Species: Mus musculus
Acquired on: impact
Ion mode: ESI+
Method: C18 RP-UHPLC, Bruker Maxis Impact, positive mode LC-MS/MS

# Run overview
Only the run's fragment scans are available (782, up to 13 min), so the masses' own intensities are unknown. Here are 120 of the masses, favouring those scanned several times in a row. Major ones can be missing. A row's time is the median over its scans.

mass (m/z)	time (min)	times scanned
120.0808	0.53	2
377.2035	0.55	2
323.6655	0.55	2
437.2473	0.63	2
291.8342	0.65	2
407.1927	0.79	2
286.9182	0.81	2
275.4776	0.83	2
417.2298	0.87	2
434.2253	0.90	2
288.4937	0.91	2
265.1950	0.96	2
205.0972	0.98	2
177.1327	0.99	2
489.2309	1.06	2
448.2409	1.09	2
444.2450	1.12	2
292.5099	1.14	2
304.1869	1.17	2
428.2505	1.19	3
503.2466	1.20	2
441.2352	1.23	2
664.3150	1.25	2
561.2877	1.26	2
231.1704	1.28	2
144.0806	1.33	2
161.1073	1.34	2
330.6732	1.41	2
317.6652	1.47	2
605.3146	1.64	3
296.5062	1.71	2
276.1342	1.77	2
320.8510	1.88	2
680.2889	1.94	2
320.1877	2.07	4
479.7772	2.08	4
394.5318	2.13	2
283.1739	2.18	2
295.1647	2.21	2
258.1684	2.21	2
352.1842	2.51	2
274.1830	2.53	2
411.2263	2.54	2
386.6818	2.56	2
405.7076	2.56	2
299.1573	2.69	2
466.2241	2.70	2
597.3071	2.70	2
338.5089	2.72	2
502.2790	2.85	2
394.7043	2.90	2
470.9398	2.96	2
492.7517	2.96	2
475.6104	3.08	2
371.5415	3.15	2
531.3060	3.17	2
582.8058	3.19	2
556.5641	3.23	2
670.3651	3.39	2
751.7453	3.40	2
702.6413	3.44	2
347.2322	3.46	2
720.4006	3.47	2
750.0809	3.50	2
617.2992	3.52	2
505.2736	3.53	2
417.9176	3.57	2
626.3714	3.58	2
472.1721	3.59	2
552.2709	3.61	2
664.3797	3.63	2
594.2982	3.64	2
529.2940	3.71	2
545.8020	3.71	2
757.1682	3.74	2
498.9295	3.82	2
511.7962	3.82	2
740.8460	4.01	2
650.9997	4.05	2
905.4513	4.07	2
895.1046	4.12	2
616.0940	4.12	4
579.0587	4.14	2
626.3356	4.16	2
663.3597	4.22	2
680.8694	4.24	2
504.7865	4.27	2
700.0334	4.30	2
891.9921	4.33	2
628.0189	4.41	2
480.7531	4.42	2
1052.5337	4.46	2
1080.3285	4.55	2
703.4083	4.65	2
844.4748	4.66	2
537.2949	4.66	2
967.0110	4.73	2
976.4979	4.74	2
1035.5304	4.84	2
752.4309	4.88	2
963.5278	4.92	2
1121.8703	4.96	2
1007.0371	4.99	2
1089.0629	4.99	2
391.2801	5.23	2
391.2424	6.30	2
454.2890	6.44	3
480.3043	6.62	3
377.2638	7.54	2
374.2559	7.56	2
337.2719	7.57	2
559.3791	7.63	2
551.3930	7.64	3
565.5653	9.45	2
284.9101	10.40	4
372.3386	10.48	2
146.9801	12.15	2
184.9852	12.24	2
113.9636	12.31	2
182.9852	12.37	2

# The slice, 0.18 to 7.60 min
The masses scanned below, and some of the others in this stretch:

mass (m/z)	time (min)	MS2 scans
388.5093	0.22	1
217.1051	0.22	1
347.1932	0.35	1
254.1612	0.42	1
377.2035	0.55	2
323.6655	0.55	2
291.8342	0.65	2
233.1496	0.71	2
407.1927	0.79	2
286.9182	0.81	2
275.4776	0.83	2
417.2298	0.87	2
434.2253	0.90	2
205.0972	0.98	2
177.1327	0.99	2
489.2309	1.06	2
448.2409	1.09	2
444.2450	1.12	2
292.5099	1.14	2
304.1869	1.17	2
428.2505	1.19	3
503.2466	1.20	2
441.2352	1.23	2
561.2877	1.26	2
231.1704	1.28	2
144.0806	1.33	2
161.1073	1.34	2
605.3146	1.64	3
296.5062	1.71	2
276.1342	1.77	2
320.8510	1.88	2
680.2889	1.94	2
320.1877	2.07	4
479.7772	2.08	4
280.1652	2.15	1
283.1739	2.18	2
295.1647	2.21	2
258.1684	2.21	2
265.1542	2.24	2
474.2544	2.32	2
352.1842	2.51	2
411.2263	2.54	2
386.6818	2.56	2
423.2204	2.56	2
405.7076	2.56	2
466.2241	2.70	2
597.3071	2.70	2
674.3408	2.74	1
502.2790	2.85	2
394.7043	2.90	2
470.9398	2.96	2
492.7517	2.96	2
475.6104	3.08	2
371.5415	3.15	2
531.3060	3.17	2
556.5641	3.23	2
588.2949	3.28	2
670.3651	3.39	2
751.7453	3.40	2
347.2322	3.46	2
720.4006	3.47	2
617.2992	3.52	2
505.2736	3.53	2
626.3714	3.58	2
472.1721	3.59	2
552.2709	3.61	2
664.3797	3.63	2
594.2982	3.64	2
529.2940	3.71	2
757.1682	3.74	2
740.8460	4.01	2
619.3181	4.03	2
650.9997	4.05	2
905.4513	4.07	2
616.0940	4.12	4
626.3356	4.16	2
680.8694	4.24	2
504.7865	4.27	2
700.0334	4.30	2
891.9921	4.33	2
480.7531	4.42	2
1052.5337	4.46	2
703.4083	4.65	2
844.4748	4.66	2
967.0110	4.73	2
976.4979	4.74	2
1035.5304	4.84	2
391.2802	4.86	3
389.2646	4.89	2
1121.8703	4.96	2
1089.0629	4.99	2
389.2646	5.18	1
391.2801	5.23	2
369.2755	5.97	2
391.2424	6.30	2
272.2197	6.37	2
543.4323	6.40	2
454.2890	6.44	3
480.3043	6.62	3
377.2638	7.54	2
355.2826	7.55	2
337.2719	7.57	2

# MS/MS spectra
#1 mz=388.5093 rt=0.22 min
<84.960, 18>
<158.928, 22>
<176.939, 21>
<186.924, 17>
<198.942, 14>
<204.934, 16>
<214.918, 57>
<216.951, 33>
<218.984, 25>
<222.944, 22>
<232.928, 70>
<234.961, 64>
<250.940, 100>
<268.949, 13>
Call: Likely inorganic or metal-containing ion. (p = 0.80)

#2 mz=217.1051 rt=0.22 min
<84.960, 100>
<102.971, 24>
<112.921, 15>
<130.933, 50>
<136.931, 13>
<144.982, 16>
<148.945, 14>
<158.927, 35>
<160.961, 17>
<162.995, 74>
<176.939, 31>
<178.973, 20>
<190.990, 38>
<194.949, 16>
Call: Likely inorganic or metal-containing ion. This scan alone may not settle the call. (p = 0.71)

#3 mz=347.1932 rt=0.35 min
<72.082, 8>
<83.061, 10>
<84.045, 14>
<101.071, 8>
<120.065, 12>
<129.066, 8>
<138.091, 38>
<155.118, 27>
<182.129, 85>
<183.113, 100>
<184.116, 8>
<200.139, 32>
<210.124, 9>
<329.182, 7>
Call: [M+H]+ of C14H26N4O6; a weak lead is Gln-Val-Thr, CC(C)C(NC(=O)C(N)CCC(N)=O)C(=O)NC(C(=O)O)C(C)O or something close to it. (p = 0.56).
Annotated peaks:
329.182 C14H25N4O5+ (H2O lost)
210.124 C10H16N3O2+
200.139 C9H18N3O2+
183.113 C9H15N2O2+
182.129 C9H16N3O+
155.118 C8H15N2O+
138.091 C8H12NO+
129.066 C5H9N2O2+
120.065 C4H10NO3+
101.071 C4H9N2O+
84.045 C4H6NO+
83.061 C4H7N2+
72.082 C4H10N+

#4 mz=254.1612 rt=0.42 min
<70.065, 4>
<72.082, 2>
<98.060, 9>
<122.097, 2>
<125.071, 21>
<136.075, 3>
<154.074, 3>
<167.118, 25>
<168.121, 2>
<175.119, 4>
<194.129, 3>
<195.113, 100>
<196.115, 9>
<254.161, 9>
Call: [M+H]+ of C11H19N5O2; a weak lead is Verpacamide A, NC(N)=NCCCC1NC(=O)C2CCCN2C1=O or something close to it. (p = 0.68). Class: Carboxylic acids and derivatives.
Annotated peaks:
254.161 precursor
195.113 C10H15N2O2+ (CH5N3 lost)
167.118 C9H15N2O+ (C2H5N3O lost)
125.071 C6H9N2O+
98.060 C5H8NO+

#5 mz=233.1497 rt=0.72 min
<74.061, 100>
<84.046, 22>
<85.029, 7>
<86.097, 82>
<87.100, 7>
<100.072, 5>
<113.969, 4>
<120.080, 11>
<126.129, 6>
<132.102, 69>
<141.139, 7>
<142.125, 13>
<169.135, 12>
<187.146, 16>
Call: [M+H]+ of C10H20N2O4; a weak lead is Threonylleucine, CC(C)CC(NC(=O)C(N)C(C)O)C(=O)O or something close to it. (p = 0.51). Class: Carboxylic acids and derivatives.
Annotated peaks:
187.146 C9H19N2O2+ (CH2O2 lost)
169.135 C9H17N2O+ (CH2O2 + H2O lost)
141.139 C8H17N2+ (C2H4O4 lost)
132.102 C6H14NO2+
126.129 C8H16N+
120.080 C8H10N+
86.097 C5H12N+
85.029 C4H5O2+
74.061 C3H8NO+

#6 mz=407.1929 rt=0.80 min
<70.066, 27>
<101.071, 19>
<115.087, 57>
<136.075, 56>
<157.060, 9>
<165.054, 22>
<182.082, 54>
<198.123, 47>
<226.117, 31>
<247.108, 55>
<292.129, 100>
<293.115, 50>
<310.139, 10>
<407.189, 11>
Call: Likely Pro-Gln-Tyr, NC(=O)CCC(NC(=O)C1CCCN1)C(=O)NC(Cc1ccc(O)cc1)C(=O)O or a close isomer (C19H26N4O6, [M+H]+). (p = 0.79). Class: Polypeptides.
Annotated peaks:
407.189 precursor
310.139 C14H20N3O5+ (C5H7NO lost)
292.129 C14H18N3O4+
226.117 C10H16N3O3+
198.123 C9H16N3O2+
182.082 C9H12NO3+
165.054 C9H9O3+
157.060 C6H9N2O3+
136.075 C8H10NO+
115.087 C5H11N2O+
101.071 C4H9N2O+
70.066 C4H8N+

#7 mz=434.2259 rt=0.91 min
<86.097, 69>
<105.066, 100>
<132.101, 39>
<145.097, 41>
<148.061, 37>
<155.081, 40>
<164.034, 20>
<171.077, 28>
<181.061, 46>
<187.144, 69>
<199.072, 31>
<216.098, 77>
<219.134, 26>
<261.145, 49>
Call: Ion C17H32N5O8+, likely [M+H]+ of C17H31N5O8; structure open. (p = 0.89). Class: Polypeptides.
Annotated peaks:
219.134 C9H19N2O4+
216.098 C8H14N3O4+
199.072 C8H11N2O4+
187.144 C9H19N2O2+
181.061 C8H9N2O3+
171.077 C7H11N2O3+
164.034 C8H6NO3+
155.081 C7H11N2O2+
145.097 C6H13N2O2+
132.101 C6H14NO2+
105.066 C3H9N2O2+
86.097 C5H12N+

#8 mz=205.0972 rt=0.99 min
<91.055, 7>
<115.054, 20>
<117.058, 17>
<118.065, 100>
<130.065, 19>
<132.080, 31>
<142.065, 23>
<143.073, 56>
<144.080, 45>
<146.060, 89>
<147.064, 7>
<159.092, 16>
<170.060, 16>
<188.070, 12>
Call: Likely Tryptophan, NC(Cc1c[nH]c2ccccc12)C(=O)O (C11H12N2O2, [M+H]+). (p = 0.72). Class: Indoles and derivatives.
Annotated peaks:
188.070 C11H10NO2+ (NH3 lost)
170.060 C11H8NO+ (H2O + NH3 lost)
159.092 C10H11N2+ tryptophan immonium
146.060 C9H8NO+ (C2H5NO lost)
144.080 C10H10N+ (CH3NO2 lost)
142.065 C10H8N+ (CH5NO2 lost)
132.080 C9H10N+ from *Cc1c[nH]c2ccccc12
130.065 C9H8N+ indolylmethyl (quinolinium)
118.065 C8H8N+ from *c1c[nH]c2ccccc12
115.054 C9H7+ (C2H6N2O2 lost)
91.055 C7H7+
Chance of each structure for C11H12N2O2 [M+H]+:
72% Tryptophan, NC(Cc1c[nH]c2ccccc12)C(=O)O
28% not listed

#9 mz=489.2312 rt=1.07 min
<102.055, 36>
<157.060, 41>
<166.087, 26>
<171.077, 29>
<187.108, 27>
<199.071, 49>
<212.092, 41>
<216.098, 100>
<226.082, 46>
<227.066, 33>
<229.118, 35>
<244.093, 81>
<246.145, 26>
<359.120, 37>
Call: [M+H]+ of C19H32N6O9; a weak lead is CCC(C)C(NC(=O)C(CC(N)=O)NC(=O)C(CCC(=O)O)NC(=O)C(N)CC(N)=O)C(=O)O or something close to it. (p = 0.52).
Annotated peaks:
246.145 C10H20N3O4+
244.093 C9H14N3O5+
226.082 C9H12N3O4+
216.098 C8H14N3O4+
187.108 C8H15N2O3+
171.077 C7H11N2O3+
166.087 C9H12NO2+
157.060 C6H9N2O3+
102.055 C4H8NO2+
Chance of each structure for C19H32N6O9 [M+H]+:
25% CCC(C)C(NC(=O)C(CC(N)=O)NC(=O)C(CCC(=O)O)NC(=O)C(N)CC(N)=O)C(=O)O
8% CC(C)CC(NC(=O)C(CC(N)=O)NC(=O)C(CCC(=O)O)NC(=O)C(N)CC(N)=O)C(=O)O (in silico)
67% not listed

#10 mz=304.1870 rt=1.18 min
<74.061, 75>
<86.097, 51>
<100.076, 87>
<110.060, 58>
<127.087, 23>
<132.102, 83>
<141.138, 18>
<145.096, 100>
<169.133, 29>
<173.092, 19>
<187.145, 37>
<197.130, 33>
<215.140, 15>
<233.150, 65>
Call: Best ion formula, uncertain: C13H26N3O5+. This scan alone may not settle the call. (p = 0.68).
Annotated peaks:
233.150 C10H21N2O4+ (C3H5NO lost)
215.140 C10H19N2O3+ (C3H7NO2 lost)
197.130 C10H17N2O2+
187.145 C9H19N2O2+
173.092 C7H13N2O3+
169.133 C9H17N2O+
145.096 C6H13N2O2+
141.138 C8H17N2+
132.102 C6H14NO2+
127.087 C6H11N2O+
110.060 C6H8NO+
100.076 C5H10NO+
86.097 C5H12N+
74.061 C3H8NO+
Chance of each structure for C13H25N3O5 [M+H]+:
11% Ala-Thr-Leu, CC(C)CC(NC(=O)C(NC(=O)C(C)N)C(C)O)C(=O)O
4% Ala-Thr-Ile, CCC(C)C(NC(=O)C(NC(=O)C(C)N)C(C)O)C(=O)O
85% not listed

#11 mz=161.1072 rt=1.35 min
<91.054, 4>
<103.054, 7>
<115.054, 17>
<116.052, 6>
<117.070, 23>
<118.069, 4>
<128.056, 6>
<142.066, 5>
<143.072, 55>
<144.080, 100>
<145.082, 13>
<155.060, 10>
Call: Likely Tryptamine, NCCc1c[nH]c2ccccc12 (C10H12N2, [M+H]+). (p = 0.83). Class: Indoles and derivatives.
Annotated peaks:
144.080 C10H10N+ (NH3 lost)
117.070 C9H9+ (CH4N2 lost)
115.054 C9H7+ (CH6N2 lost)
103.054 C8H7+ (C2H6N2 lost)
Chance of each structure for C10H12N2 [M+H]+:
83% Tryptamine, NCCc1c[nH]c2ccccc12
17% not listed

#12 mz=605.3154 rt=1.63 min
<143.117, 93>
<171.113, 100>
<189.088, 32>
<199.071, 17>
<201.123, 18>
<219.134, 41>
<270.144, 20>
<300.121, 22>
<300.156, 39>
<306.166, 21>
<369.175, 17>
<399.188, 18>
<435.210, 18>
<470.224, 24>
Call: Ion C25H45N6O11+, likely [M+H]+ of C25H44N6O11; structure open. (p = 0.84).
Annotated peaks:
470.224 C20H32N5O8+
270.144 C12H20N3O4+
201.123 C9H17N2O3+
171.113 C8H15N2O2+
143.117 C7H15N2O+

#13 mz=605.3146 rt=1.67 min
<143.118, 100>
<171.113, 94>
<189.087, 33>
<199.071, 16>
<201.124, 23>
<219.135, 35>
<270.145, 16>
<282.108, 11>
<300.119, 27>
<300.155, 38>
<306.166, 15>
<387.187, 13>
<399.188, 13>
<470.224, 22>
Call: Ion C25H45N6O11+, likely [M+H]+ of C25H44N6O11; structure open. (p = 0.84).
Annotated peaks:
470.224 C20H32N5O8+
300.155 C13H22N3O5+
282.108 C12H16N3O5+
201.124 C9H17N2O3+
171.113 C8H15N2O2+
143.118 C7H15N2O+

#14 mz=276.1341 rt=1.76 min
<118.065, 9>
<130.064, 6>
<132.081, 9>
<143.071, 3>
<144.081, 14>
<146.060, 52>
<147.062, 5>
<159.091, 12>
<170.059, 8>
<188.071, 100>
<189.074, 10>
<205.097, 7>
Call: Likely Alanyl-tryptophan, CC(N)C(=O)NC(Cc1c[nH]c2ccccc12)C(=O)O or a close isomer (C14H17N3O3, [M+H]+). (p = 0.71). Class: Carboxylic acids and derivatives.
Annotated peaks:
205.097 C11H13N2O2+ (C3H5NO lost)
188.071 C11H10NO2+ (C3H8N2O lost)
170.059 C11H8NO+
159.091 C10H11N2+
146.060 C9H8NO+
144.081 C10H10N+
132.081 C9H10N+
130.064 C9H8N+
118.065 C8H8N+

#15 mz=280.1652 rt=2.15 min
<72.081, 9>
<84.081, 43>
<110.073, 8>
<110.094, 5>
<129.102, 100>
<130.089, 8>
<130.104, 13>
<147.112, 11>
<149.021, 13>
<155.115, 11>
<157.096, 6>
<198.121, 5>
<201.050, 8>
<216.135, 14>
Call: Best ion formula, uncertain: C14H22N3O3+. (p = 0.56).
Annotated peaks:
157.096 C7H13N2O2+
147.112 C6H15N2O2+
84.081 C5H10N+
72.081 C4H10N+

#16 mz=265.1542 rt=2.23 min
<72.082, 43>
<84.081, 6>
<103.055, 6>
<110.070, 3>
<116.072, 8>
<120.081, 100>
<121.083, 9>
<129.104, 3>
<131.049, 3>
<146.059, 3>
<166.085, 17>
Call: Ion C14H21N2O3+, likely [M+H]+ of C14H20N2O3; structure open. (p = 0.99). Class: Carboxylic acids and derivatives.
Annotated peaks:
166.085 C9H12NO2+ (C5H9NO lost)
120.081 C8H10N+
116.072 C5H10NO2+
103.055 C8H7+
84.081 C5H10N+
72.082 C4H10N+
Chance of each structure for C14H20N2O3 [M+H]+:
10% Valylphenylalanine, CC(C)C(N)C(=O)NC(Cc1ccccc1)C(=O)O
90% not listed

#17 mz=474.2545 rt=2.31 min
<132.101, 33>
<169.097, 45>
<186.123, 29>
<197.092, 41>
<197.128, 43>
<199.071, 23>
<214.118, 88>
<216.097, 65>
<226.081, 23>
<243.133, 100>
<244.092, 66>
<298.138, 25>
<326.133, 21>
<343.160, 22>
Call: Ion C20H36N5O8+, likely [M+H]+ of C20H35N5O8; structure open. This scan alone may not settle the call. (p = 0.90).
Annotated peaks:
343.160 C14H23N4O6+
244.092 C9H14N3O5+
243.133 C11H19N2O4+
226.081 C9H12N3O4+
216.097 C8H14N3O4+
214.118 C9H16N3O3+
199.071 C8H11N2O4+
197.128 C10H17N2O2+
197.092 C9H13N2O3+
186.123 C8H16N3O2+
169.097 C8H13N2O2+
132.101 C6H14NO2+
Chance of each structure for C20H35N5O8 [M+H]+:
9% CC(C)CC(NC(=O)C(CCC(=O)O)NC(=O)C(CC(N)=O)NC(=O)C(N)C(C)C)C(=O)O (in silico)
3% CCC(C)C(NC(=O)C(CCC(=O)O)NC(=O)C(CC(N)=O)NC(=O)C(N)C(C)C)C(=O)O (in silico)
88% not listed

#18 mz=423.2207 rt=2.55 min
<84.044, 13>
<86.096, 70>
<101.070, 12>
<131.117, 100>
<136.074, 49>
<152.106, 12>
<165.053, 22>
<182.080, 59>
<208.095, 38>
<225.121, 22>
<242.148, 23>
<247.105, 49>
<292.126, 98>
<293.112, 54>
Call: [M+H]+ of C20H30N4O6; a weak lead is Leu-Gln-Tyr, CC(C)CC(N)C(=O)NC(CCC(N)=O)C(=O)NC(Cc1ccc(O)cc1)C(=O)O or something close to it. (p = 0.52). Class: Polypeptides.
Annotated peaks:
293.112 C14H17N2O5+
292.126 C14H18N3O4+
242.148 C11H20N3O3+
182.080 C9H12NO3+
165.053 C9H9O3+
152.106 C9H14NO+
136.074 C8H10NO+
131.117 C6H15N2O+
101.070 C4H9N2O+
86.096 C5H12N+
84.044 C4H6NO+
Chance of each structure for C20H30N4O6 [M+H]+:
41% Leu-Gln-Tyr, CC(C)CC(N)C(=O)NC(CCC(N)=O)C(=O)NC(Cc1ccc(O)cc1)C(=O)O
16% Ile-Gln-Tyr, CCC(C)C(N)C(=O)NC(CCC(N)=O)C(=O)NC(Cc1ccc(O)cc1)C(=O)O
43% not listed

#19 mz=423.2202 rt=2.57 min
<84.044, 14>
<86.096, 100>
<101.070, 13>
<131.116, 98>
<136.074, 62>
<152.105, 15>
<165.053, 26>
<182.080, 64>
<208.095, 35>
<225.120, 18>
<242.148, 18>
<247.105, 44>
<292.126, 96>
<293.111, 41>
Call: [M+H]+ of C20H30N4O6; a weak lead is Leu-Gln-Tyr, CC(C)CC(N)C(=O)NC(CCC(N)=O)C(=O)NC(Cc1ccc(O)cc1)C(=O)O or something close to it. (p = 0.52). Class: Polypeptides.
Annotated peaks:
293.111 C14H17N2O5+
292.126 C14H18N3O4+
242.148 C11H20N3O3+
208.095 C11H14NO3+
182.080 C9H12NO3+
136.074 C8H10NO+
131.116 C6H15N2O+
101.070 C4H9N2O+
86.096 C5H12N+
84.044 C4H6NO+
Chance of each structure for C20H30N4O6 [M+H]+:
41% Leu-Gln-Tyr, CC(C)CC(N)C(=O)NC(CCC(N)=O)C(=O)NC(Cc1ccc(O)cc1)C(=O)O
16% Ile-Gln-Tyr, CCC(C)C(N)C(=O)NC(CCC(N)=O)C(=O)NC(Cc1ccc(O)cc1)C(=O)O
43% not listed

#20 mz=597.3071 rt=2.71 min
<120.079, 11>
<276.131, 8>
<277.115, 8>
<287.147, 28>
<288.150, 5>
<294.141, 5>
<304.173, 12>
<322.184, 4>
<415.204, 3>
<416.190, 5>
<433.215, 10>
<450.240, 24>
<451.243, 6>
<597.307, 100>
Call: Ion C29H41N8O6+, likely [M+H]+ of C29H40N8O6; structure open. (p = 0.86). Class: Polypeptides. This scan alone may not settle the call.
Annotated peaks:
597.307 precursor
416.190 C20H26N5O5+
120.079 C8H10N+
Chance of each structure for C29H40N8O6 [M+H]+:
19% N=C(N)NCCCC(NC(=O)C(N)Cc1ccccc1)C(=O)NC(CCC(N)=O)C(=O)NC(Cc1ccccc1)C(=O)O (in silico)
81% not listed

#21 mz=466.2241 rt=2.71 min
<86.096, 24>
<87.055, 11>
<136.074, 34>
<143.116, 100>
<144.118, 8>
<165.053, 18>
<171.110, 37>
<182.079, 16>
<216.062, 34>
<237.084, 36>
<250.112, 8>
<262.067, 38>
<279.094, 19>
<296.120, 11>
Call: Ion C21H32N5O7+, likely [M+H]+ of C21H31N5O7; structure open. This scan alone may not settle the call. (p = 0.76).
Annotated peaks:
250.112 C7H16N5O5+
136.074 C8H10NO+
87.055 C3H7N2O+
86.096 C5H12N+
Chance of each structure for C21H31N5O7 [M+H]+:
12% CC(C)CC(NC(=O)CN)C(=O)NC(CC(N)=O)C(=O)NC(Cc1ccc(O)cc1)C(=O)O (in silico)
88% not listed

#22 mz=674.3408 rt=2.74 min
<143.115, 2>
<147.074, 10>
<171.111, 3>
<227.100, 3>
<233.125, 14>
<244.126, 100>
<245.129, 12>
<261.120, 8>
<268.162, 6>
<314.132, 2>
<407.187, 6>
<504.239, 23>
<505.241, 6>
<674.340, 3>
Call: [M+H]+ of C32H47N7O9; a weak lead is CC(N)C(=O)NC(C(=O)N1CCCC1C(=O)NC(Cc1ccc(O)cc1)C(=O)N1CCCC1C(=O)NC(CCC(N)=O)C(=O)O)C(C)C or something close to it. (p = 0.51)

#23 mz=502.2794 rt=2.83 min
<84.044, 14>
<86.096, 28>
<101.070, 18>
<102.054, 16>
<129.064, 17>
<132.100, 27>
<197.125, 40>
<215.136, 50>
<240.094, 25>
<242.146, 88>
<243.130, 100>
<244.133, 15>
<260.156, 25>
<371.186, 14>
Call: Best ion formula, uncertain: C22H40N5O8+. This scan alone may not settle the call. (p = 0.67).
Annotated peaks:
242.146 C6H20N5O5+
240.094 C5H14N5O6+
197.125 C5H17N4O4+
102.054 C4H8NO2+
101.070 C4H9N2O+
86.096 C5H12N+
84.044 C4H6NO+

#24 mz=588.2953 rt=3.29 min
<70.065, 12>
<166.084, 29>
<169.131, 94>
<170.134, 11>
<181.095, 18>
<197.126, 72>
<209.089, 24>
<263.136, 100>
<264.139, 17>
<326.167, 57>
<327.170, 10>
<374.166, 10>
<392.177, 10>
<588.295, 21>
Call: [M+H]+ of C29H41N5O8; a weak lead is CC(C)C(NC(=O)C1CCCN1)C(=O)NC(CCC(=O)O)C(=O)N1CCCC1C(=O)NC(Cc1ccccc1)C(=O)O or something close to it. This scan alone may not settle the call. (p = 0.63).
Annotated peaks:
588.295 precursor
70.065 C4H8N+

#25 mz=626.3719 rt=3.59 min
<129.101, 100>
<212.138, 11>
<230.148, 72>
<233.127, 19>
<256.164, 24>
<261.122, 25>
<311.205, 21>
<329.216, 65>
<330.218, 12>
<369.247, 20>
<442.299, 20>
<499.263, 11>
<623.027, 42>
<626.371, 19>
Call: Best ion formula, uncertain: C30H52N5O9+. Another ion of the same compound would help confirm this. (p = 0.53).
Annotated peaks:
626.371 precursor
329.216 C15H29N4O4+
261.122 C14H17N2O3+
233.127 C13H17N2O2+
230.148 C10H20N3O3+
212.138 C10H18N3O2+

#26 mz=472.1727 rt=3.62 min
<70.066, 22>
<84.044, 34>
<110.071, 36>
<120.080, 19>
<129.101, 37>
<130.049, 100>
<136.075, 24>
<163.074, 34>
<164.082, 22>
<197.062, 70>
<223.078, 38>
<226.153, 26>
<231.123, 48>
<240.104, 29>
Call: Ion C20H30N3O8S+, likely [M+H]+ of C20H29N3O8S; structure open. (p = 0.90). Class: Carboxylic acids and derivatives. This scan alone may not settle the call.
Annotated peaks:
231.123 C11H19O5+
226.153 C11H20N3O2+
223.078 C12H15O2S+
197.062 C10H13O2S+
164.082 C8H10N3O+
163.074 C10H11O2+
136.075 C8H10NO+
130.049 C5H8NO3+
120.080 C8H10N+
110.071 C5H8N3+
84.044 C4H6NO+
70.066 C4H8N+
Chance of each structure for C20H29N3O8S [M+H]+:
11% CC(C)(C)c1cc(O)c(SCC(NC(=O)CCC(N)C(=O)O)C(=O)NCC(=O)O)cc1O
89% not listed

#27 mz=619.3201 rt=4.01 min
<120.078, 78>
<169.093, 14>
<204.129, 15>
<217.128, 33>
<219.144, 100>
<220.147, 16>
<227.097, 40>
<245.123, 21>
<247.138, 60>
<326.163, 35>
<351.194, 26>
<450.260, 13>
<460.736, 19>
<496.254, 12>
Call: Best ion formula, uncertain: C33H43N6O6+. (p = 0.69).
Annotated peaks:
247.138 C9H19N4O4+
245.123 C9H17N4O4+
227.097 C5H15N4O6+
219.144 C8H19N4O3+
217.128 C8H17N4O3+

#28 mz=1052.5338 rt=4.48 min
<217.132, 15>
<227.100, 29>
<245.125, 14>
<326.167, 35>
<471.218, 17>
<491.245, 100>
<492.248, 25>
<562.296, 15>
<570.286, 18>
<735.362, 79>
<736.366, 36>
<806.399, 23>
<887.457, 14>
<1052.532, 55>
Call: [M+H]+ of C55H73N9O12; a weak lead is CC(NC(=O)C(NC(=O)C(N)Cc1ccccc1)C(C)C)C(=O)N1CCCC1C(=O)NC(Cc1ccccc1)C(=O)N1CCCC1C(=O)NC(CCC(=O)O)C(=O)NC(C(=O)NC(Cc1ccccc1)C(=O)O)C(C)C or something close to it. (p = 0.60). Class: Carboxylic acids and derivatives. This scan alone may not settle the call.
Annotated peaks:
1052.532 precursor
217.132 C13H17N2O+

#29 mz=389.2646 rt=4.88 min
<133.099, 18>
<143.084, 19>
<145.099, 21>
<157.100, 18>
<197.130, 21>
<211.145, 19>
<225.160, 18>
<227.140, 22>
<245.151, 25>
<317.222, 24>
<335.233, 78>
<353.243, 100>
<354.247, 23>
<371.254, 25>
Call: [M+H-H2O]+ of C24H38O5; best candidate, uncertain: 7-Ketodeoxycholic acid, CC(CCC(=O)O)C1CCC2C3C(=O)CC4CC(O)CCC4(C)C3CC(O)C12C. (p = 0.58). Class: Steroids and steroid derivatives.
Annotated peaks:
371.254 C24H35O3+ (H2O lost)
353.243 C24H33O2+ (2 H2O lost)
335.233 C24H31O+ (3 H2O lost)
317.222 C24H29+
245.151 C16H21O2+
227.140 C16H19O+
197.130 C15H17+
157.100 C12H13+
145.099 C11H13+
143.084 C11H11+
133.099 C10H13+
Chance of each structure:
58% 7-Ketodeoxycholic acid, CC(CCC(=O)O)C1CCC2C3C(=O)CC4CC(O)CCC4(C)C3CC(O)C12C as [M+H-H2O]+
8% 3,12-Diketocholanic acid, CC(CCC(=O)O)C1CCC2C3CCC4CC(=O)CCC4(C)C3CC(=O)C12C as [M+H]+
34% not listed

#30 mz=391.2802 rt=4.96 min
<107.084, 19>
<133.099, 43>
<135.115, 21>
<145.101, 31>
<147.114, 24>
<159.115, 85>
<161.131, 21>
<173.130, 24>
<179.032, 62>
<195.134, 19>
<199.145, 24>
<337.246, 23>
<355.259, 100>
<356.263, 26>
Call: Composition C24H39O4+; not identified further. (p = 0.94). Class: Steroids and steroid derivatives. This scan alone may not settle the call.
Annotated peaks:
355.259 C24H35O2+ (2 H2O lost)
199.145 C15H19+
179.032 C9H7O4+
173.130 C13H17+
161.131 C12H17+
159.115 C12H15+
145.101 C11H13+
135.115 C10H15+
107.084 C8H11+
Chance of each structure:
7% 3beta,6beta-Dihydroxychol-4-en-24-oic Acid, CC(CCC(=O)O)C1CCC2C3CC(O)C4=CC(O)CCC4(C)C3CCC12C as [M+H]+
4% 3beta,7beta-Dihydroxychol-5-en-24-oic Acid, CC(CCC(=O)O)C1CCC2C3C(O)C=C4CC(O)CCC4(C)C3CCC12C as [M+H]+
4% Muricholic acid, CC(CCC(=O)O)C1CCC2C3C(O)C(O)C4CC(O)CCC4(C)C3CCC12C as [M+H-H2O]+
85% not listed

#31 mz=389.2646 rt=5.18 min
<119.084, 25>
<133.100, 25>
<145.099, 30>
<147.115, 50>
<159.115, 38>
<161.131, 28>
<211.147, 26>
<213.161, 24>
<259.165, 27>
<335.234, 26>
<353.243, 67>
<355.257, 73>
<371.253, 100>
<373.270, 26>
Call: [M+H]+ of C24H36O4; a weak lead is 3,6-Diketocholanic acid, CC(CCC(=O)O)C1CCC2C3CC(=O)C4CC(=O)CCC4(C)C3CCC12C or something close to it. (p = 0.59). Class: Steroids and steroid derivatives. This scan alone may not settle the call.
Annotated peaks:
371.253 C24H35O3+ (H2O lost)
353.243 C24H33O2+ (2 H2O lost)
335.234 C24H31O+ (3 H2O lost)
213.161 C16H21+
211.147 C16H19+
161.131 C12H17+
159.115 C12H15+
147.115 C11H15+
145.099 C11H13+
133.100 C10H13+
119.084 C9H11+
Chance of each structure for C24H36O4 [M+H]+:
13% 3,6-Diketocholanic acid, CC(CCC(=O)O)C1CCC2C3CC(=O)C4CC(=O)CCC4(C)C3CCC12C
4% 3,7-Diketocholanic acid, CC(CCC(=O)O)C1CCC2C3C(=O)CC4CC(=O)CCC4(C)C3CCC12C
3% 3beta-Hydroxy-7-oxochol-5-en-24-oic Acid, CC(CCC(=O)O)C1CCC2C3C(=O)C=C4CC(O)CCC4(C)C3CCC12C
80% not listed

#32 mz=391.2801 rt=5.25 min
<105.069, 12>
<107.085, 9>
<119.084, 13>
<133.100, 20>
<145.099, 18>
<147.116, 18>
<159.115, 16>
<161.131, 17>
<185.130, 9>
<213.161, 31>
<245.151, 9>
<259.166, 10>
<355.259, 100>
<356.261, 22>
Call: Ion C24H39O4+, likely [M+H]+ of C24H38O4; structure open. (p = 0.74). Class: Steroids and steroid derivatives. This scan alone may not settle the call.
Annotated peaks:
355.259 C24H35O2+ (2 H2O lost)
259.166 C17H23O2+
245.151 C16H21O2+
213.161 C16H21+
185.130 C14H17+
161.131 C12H17+
159.115 C12H15+
147.116 C11H15+
133.100 C10H13+
119.084 C9H11+
107.085 C8H11+
105.069 C8H9+
Chance of each structure:
14% CC(CCC(=O)O)C1CCC2C3CC(=O)C4CC(O)CCC4(C)C3CCC12C as [M+H]+
6% 3beta,7beta-Dihydroxychol-5-en-24-oic Acid, CC(CCC(=O)O)C1CCC2C3C(O)C=C4CC(O)CCC4(C)C3CCC12C as [M+H]+
4% Muricholic acid, CC(CCC(=O)O)C1CCC2C3C(O)C(O)C4CC(O)CCC4(C)C3CCC12C as [M+H-H2O]+
3% 12alpha-hydroxy-3-oxo-5beta-cholan-24-oate, CC(CCC(=O)O)C1CCC2C3CCC4CC(=O)CCC4(C)C3CC(O)C12C as [M+H]+
73% not listed

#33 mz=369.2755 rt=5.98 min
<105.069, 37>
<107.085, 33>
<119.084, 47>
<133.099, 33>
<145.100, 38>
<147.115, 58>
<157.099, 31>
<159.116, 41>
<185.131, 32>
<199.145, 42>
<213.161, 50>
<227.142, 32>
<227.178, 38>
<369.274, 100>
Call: Ion C25H37O2+, likely [M+H-2H2O]+ of C25H40O4; structure open. (p = 0.79). Class: Steroids and steroid derivatives.
Annotated peaks:
369.274 precursor
227.178 C17H23+
227.142 C16H19O+
213.161 C16H21+
185.131 C14H17+
159.116 C12H15+
157.099 C12H13+
147.115 C11H15+
145.100 C11H13+
133.099 C10H13+
119.084 C9H11+
107.085 C8H11+
105.069 C8H9+

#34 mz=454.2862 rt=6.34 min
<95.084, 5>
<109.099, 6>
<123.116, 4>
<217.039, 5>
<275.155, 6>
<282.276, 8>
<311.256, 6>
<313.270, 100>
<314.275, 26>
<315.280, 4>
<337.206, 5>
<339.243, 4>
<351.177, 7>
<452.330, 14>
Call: Best ion formula, uncertain: C21H45NO7P+. This scan alone may not settle the call. (p = 0.83).
Annotated peaks:
313.270 C19H37O3+
311.256 C19H35O3+
282.276 C18H36NO+
109.099 C8H13+
95.084 C7H11+

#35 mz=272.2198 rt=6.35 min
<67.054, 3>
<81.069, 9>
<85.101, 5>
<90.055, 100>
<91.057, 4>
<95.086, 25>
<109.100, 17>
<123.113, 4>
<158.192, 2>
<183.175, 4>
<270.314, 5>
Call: [M+H]+ of C15H29NO3; a weak lead is 2-(dodecanoylamino)propanoic acid, CCCCCCCCCCCC(=O)NC(C)C(=O)O or something close to it. (p = 0.67). Class: Carboxylic acids and derivatives. This scan alone may not settle the call.
Annotated peaks:
183.175 C12H23O+ (C3H7NO2 lost)
109.100 C8H13+
95.086 C7H11+
90.055 C3H8NO2+
85.101 C6H13+
81.069 C6H9+
Chance of each structure for C15H29NO3 [M+H]+:
33% 2-(dodecanoylamino)propanoic acid, CCCCCCCCCCCC(=O)NC(C)C(=O)O
14% N-Dodecanoyl-N-methylglycine, CCCCCCCCCCCC(=O)N(C)CC(=O)O
53% not listed

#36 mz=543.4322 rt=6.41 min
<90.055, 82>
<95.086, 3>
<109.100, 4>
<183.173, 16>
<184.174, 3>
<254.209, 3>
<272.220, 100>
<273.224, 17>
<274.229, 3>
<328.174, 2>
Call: Appears at about the same time as scan 35, and together they fit one molecule, C15H29NO3, as [M+H]+ there and [2M+H]+ here. That would make the ion C30H59N2O6+.
Annotated peaks:
272.220 C15H30NO3+
183.173 C12H23O+
109.100 C8H13+
90.055 C3H8NO2+

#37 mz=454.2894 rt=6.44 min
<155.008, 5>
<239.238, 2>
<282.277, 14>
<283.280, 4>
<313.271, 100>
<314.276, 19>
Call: Ion C21H45NO7P+, likely [M+H]+ of C21H44NO7P; structure open. (p = 0.75). Class: Glycerophospholipids. This scan alone may not settle the call.
Annotated peaks:
313.271 C19H37O3+
282.277 C18H36NO+
155.008 C3H8O5P+

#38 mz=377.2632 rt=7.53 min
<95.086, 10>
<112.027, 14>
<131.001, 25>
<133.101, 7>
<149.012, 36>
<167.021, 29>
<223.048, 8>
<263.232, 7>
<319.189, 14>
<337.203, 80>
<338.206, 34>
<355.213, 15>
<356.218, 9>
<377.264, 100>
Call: Composition C21H38NaO4+; not identified further. Another ion of the same compound would help confirm this. Some main peaks are unassigned, so the spectrum may be mixed.

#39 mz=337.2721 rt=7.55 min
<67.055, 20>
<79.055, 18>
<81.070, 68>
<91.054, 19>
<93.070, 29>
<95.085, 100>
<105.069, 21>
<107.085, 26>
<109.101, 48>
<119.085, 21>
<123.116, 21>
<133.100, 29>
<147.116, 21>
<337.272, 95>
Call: A weak lead: MG 18:2, C21H38O4, [M+H-H2O]+. (p = 0.58).
Annotated peaks:
337.272 precursor
147.116 C11H15+
133.100 C10H13+
123.116 C9H15+
119.085 C9H11+
109.101 C8H13+
107.085 C8H11+
105.069 C8H9+
95.085 C7H11+
93.070 C7H9+
91.054 C7H7+
81.070 C6H9+
79.055 C6H7+
67.055 C5H7+

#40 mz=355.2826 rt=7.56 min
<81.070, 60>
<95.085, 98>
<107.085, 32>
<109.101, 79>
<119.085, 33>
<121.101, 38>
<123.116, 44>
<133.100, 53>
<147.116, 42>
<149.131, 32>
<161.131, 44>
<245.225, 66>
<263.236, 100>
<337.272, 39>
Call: Comes out with scan 39, and the two masses fit one molecule, C21H38O4, as [M+H-H2O]+ there and [M+H]+ here. That would make the ion C21H39O4+.
Annotated peaks:
337.272 C21H37O3+ (H2O lost)
263.236 C18H31O+ (C3H8O3 lost)
245.225 C18H29+
161.131 C12H17+
149.131 C11H17+
147.116 C11H15+
133.100 C10H13+
123.116 C9H15+
121.101 C9H13+
119.085 C9H11+
109.101 C8H13+
107.085 C8H11+
95.085 C7H11+
81.070 C6H9+

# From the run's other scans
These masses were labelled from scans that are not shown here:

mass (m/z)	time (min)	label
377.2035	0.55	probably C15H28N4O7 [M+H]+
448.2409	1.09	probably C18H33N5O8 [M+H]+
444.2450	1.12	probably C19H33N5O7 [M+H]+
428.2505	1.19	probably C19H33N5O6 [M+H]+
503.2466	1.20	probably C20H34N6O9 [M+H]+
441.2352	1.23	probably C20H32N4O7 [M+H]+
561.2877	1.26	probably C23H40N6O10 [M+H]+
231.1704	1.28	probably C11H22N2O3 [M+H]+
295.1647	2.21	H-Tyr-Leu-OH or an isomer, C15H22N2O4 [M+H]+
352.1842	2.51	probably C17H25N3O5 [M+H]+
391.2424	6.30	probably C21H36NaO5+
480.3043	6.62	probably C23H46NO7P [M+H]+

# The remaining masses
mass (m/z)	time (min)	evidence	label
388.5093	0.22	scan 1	probably an inorganic or metal-containing ion
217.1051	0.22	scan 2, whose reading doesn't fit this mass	not assigned
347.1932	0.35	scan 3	tentatively Gln-Val-Thr or an isomer, C14H26N4O6 [M+H]+
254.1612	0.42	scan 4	tentatively Verpacamide A or an isomer, C11H19N5O2 [M+H]+
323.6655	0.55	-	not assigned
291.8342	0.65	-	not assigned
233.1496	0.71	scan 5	tentatively Threonylleucine or an isomer, C10H20N2O4 [M+H]+
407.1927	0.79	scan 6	likely Pro-Gln-Tyr or an isomer, C19H26N4O6 [M+H]+
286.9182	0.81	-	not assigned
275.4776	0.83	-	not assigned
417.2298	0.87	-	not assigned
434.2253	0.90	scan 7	probably C17H31N5O8 [M+H]+
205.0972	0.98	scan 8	likely Tryptophan, C11H12N2O2 [M+H]+
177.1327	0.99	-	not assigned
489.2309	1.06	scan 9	tentatively CCC(C)C(NC(=O)C(CC(N)=O)NC(=O)C(CCC(=O)O)NC(=O)C(N)CC(N)=O)C(=O)O or an isomer, C19H32N6O9 [M+H]+
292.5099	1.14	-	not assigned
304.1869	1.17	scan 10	tentatively C13H26N3O5+
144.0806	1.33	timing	probably [M+H-NH3]+ of the molecule that gives 161.1073 (likely Tryptamine)
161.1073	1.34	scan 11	likely Tryptamine, C10H12N2 [M+H]+
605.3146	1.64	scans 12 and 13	probably C25H44N6O11 [M+H]+
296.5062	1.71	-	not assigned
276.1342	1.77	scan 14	likely Alanyl-tryptophan or an isomer, C14H17N3O3 [M+H]+
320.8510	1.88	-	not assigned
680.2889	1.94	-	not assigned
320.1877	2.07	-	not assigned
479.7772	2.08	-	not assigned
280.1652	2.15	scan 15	tentatively C14H22N3O3+
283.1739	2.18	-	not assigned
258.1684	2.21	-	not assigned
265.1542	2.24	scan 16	probably C14H20N2O3 [M+H]+
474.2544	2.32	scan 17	probably C20H35N5O8 [M+H]+
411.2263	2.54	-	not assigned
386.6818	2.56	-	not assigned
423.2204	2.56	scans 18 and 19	tentatively Leu-Gln-Tyr or an isomer, C20H30N4O6 [M+H]+
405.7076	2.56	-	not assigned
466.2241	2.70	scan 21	probably C21H31N5O7 [M+H]+
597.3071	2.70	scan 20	probably C29H40N8O6 [M+H]+
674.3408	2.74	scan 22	tentatively CC(N)C(=O)NC(C(=O)N1CCCC1C(=O)NC(Cc1ccc(O)cc1)C(=O)N1CCCC1C(=O)NC(CCC(N)=O)C(=O)O)C(C)C or an isomer, C32H47N7O9 [M+H]+
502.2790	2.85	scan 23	tentatively C22H40N5O8+
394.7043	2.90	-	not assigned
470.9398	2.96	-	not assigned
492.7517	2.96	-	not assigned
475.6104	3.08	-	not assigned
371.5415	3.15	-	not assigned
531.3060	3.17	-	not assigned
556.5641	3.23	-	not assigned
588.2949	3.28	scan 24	tentatively CC(C)C(NC(=O)C1CCCN1)C(=O)NC(CCC(=O)O)C(=O)N1CCCC1C(=O)NC(Cc1ccccc1)C(=O)O or an isomer, C29H41N5O8 [M+H]+
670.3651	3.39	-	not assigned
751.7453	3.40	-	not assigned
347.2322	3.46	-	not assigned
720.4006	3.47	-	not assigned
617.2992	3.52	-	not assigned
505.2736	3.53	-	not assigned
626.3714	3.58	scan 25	tentatively C30H52N5O9+
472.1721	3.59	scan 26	probably C20H29N3O8S [M+H]+
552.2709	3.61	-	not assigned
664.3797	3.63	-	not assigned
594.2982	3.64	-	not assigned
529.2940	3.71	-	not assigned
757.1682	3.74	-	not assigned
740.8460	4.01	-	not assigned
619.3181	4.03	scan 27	tentatively C33H43N6O6+
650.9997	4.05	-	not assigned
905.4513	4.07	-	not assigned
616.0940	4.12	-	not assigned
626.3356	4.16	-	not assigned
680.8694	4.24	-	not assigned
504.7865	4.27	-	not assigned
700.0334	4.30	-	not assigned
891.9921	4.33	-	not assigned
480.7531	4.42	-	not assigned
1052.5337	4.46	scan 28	tentatively CC(NC(=O)C(NC(=O)C(N)Cc1ccccc1)C(C)C)C(=O)N1CCCC1C(=O)NC(Cc1ccccc1)C(=O)N1CCCC1C(=O)NC(CCC(=O)O)C(=O)NC(C(=O)NC(Cc1ccccc1)C(=O)O)C(C)C or an isomer, C55H73N9O12 [M+H]+
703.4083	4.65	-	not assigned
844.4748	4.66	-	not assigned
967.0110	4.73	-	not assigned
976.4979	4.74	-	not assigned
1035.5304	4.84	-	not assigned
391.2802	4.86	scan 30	probably C24H39O4+
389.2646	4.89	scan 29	tentatively 7-Ketodeoxycholic acid, C24H38O5 [M+H-H2O]+
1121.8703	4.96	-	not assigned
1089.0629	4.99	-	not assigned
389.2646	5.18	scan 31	tentatively 3,6-Diketocholanic acid or an isomer, C24H36O4 [M+H]+
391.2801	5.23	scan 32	probably C24H38O4 [M+H]+
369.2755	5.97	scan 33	probably C25H40O4 [M+H-2H2O]+
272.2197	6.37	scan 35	tentatively 2-(dodecanoylamino)propanoic acid or an isomer, C15H29NO3 [M+H]+
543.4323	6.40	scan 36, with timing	probably [2M+H]+ of the molecule that gives 272.2197 (tentatively 2-(dodecanoylamino)propanoic acid or an isomer)
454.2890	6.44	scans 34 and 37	probably C21H44NO7P [M+H]+
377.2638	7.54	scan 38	probably C21H38NaO4+ (the spectrum may be mixed)
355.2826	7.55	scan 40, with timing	probably [M+H]+ of the molecule that gives 337.2719 (tentatively MG 18:2)
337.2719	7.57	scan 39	tentatively MG 18:2, C21H38O4 [M+H-H2O]+

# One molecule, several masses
- At 1.34 min, 2 masses probably come from one molecule, likely Tryptamine (C10H12N2): 161.1073 [M+H]+ and 144.0806 [M+H-NH3]+.
- At 6.37 min, 2 masses probably come from one molecule, tentatively 2-(dodecanoylamino)propanoic acid or an isomer (C15H29NO3): 272.2197 [M+H]+ and 543.4323 [2M+H]+.
- At 7.57 min, 2 masses probably come from one molecule, tentatively MG 18:2 (C21H38O4): 337.2719 [M+H-H2O]+ and 355.2826 [M+H]+.